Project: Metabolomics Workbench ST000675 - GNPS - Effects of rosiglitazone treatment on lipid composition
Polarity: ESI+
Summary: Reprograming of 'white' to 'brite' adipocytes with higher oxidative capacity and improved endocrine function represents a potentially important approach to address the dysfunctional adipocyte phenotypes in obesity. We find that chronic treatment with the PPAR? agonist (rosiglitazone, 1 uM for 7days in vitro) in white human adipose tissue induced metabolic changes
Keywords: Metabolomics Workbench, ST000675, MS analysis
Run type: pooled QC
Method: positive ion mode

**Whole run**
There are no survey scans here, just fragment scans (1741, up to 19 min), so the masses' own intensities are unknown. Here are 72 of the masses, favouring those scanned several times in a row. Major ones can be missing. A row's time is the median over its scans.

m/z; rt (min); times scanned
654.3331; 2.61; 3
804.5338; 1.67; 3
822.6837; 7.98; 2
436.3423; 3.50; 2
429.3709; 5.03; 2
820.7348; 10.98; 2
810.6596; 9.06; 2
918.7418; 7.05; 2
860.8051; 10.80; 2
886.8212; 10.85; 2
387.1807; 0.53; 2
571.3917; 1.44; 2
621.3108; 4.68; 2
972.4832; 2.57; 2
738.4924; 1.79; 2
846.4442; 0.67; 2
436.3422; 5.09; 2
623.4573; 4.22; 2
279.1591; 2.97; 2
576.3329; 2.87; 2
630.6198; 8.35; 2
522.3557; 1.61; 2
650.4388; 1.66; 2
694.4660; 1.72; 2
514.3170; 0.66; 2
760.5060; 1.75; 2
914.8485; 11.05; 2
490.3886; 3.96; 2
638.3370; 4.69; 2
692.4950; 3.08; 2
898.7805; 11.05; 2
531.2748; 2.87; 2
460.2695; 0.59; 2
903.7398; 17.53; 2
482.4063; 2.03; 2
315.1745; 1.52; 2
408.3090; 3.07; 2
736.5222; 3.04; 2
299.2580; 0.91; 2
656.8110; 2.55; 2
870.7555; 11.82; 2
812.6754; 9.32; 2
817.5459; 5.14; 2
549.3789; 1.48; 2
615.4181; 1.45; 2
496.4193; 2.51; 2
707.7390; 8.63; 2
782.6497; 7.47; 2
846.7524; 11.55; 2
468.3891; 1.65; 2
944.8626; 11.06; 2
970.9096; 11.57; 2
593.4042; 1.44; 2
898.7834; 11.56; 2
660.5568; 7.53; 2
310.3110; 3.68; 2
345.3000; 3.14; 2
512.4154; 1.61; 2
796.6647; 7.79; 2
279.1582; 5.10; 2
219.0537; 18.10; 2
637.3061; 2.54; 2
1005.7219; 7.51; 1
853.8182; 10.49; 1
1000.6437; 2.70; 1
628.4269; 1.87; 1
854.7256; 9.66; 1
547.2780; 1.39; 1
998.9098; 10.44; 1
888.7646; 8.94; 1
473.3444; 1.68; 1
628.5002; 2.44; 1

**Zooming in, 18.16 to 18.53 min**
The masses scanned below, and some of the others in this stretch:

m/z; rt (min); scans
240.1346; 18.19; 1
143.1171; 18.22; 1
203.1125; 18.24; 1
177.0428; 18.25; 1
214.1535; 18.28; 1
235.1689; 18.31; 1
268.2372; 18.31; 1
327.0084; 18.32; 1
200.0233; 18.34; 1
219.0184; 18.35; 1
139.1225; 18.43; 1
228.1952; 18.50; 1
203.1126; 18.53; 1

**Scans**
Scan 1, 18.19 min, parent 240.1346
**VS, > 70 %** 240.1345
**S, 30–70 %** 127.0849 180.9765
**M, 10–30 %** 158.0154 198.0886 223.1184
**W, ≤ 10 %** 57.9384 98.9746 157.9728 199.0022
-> Precursor loses C3H6 to 198.0886.

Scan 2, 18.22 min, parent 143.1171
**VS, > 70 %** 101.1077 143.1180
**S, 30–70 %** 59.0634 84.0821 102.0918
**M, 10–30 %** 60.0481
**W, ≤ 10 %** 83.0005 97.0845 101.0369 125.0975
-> The ion is C7H15N2O+.
Annotated peaks: 143.1180 C7H15N2O+ (precursor); 102.0918 C5H12NO+ (loss of C2H3N); 101.1077 C5H13N2+ (loss of C2H2O); 84.0821 C5H10N+ (loss of C2H5NO)

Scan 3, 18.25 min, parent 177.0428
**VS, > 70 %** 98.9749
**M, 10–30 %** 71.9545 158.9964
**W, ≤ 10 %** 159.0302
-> Likely metal adduct ion.

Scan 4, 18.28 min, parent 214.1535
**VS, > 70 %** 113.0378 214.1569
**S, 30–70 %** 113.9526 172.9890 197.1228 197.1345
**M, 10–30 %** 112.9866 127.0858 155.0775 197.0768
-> Ion formula probably C10H20N3O2+. This scan alone may not settle the call.

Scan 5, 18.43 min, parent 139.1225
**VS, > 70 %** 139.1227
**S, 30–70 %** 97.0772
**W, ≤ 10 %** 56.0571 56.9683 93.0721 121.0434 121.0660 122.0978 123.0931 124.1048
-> Ion formula probably C8H15N2+. The call may need more than this one scan.
Annotated peaks: 139.1227 C8H15N2+ (precursor); 123.0931 C7H11N2+ (loss of CH4); 122.0978 C8H12N+ (loss of NH3); 97.0772 C5H9N2+ (loss of C3H6)

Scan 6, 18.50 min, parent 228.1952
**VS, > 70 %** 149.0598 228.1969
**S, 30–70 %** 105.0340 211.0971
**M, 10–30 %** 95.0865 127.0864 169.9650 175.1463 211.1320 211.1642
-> Ion formula probably C13H26NO2+. This scan alone may not settle the call.

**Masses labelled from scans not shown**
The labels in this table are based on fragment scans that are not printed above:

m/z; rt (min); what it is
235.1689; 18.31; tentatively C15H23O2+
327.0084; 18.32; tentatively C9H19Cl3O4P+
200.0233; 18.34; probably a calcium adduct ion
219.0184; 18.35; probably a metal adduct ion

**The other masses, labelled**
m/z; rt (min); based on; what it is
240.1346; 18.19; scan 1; unknown
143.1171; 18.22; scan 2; C7H15N2O+
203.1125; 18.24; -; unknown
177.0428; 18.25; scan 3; probably a metal adduct ion
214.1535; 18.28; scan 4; tentatively C10H20N3O2+
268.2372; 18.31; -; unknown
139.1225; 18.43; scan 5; tentatively C8H15N2+
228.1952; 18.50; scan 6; tentatively C13H26NO2+
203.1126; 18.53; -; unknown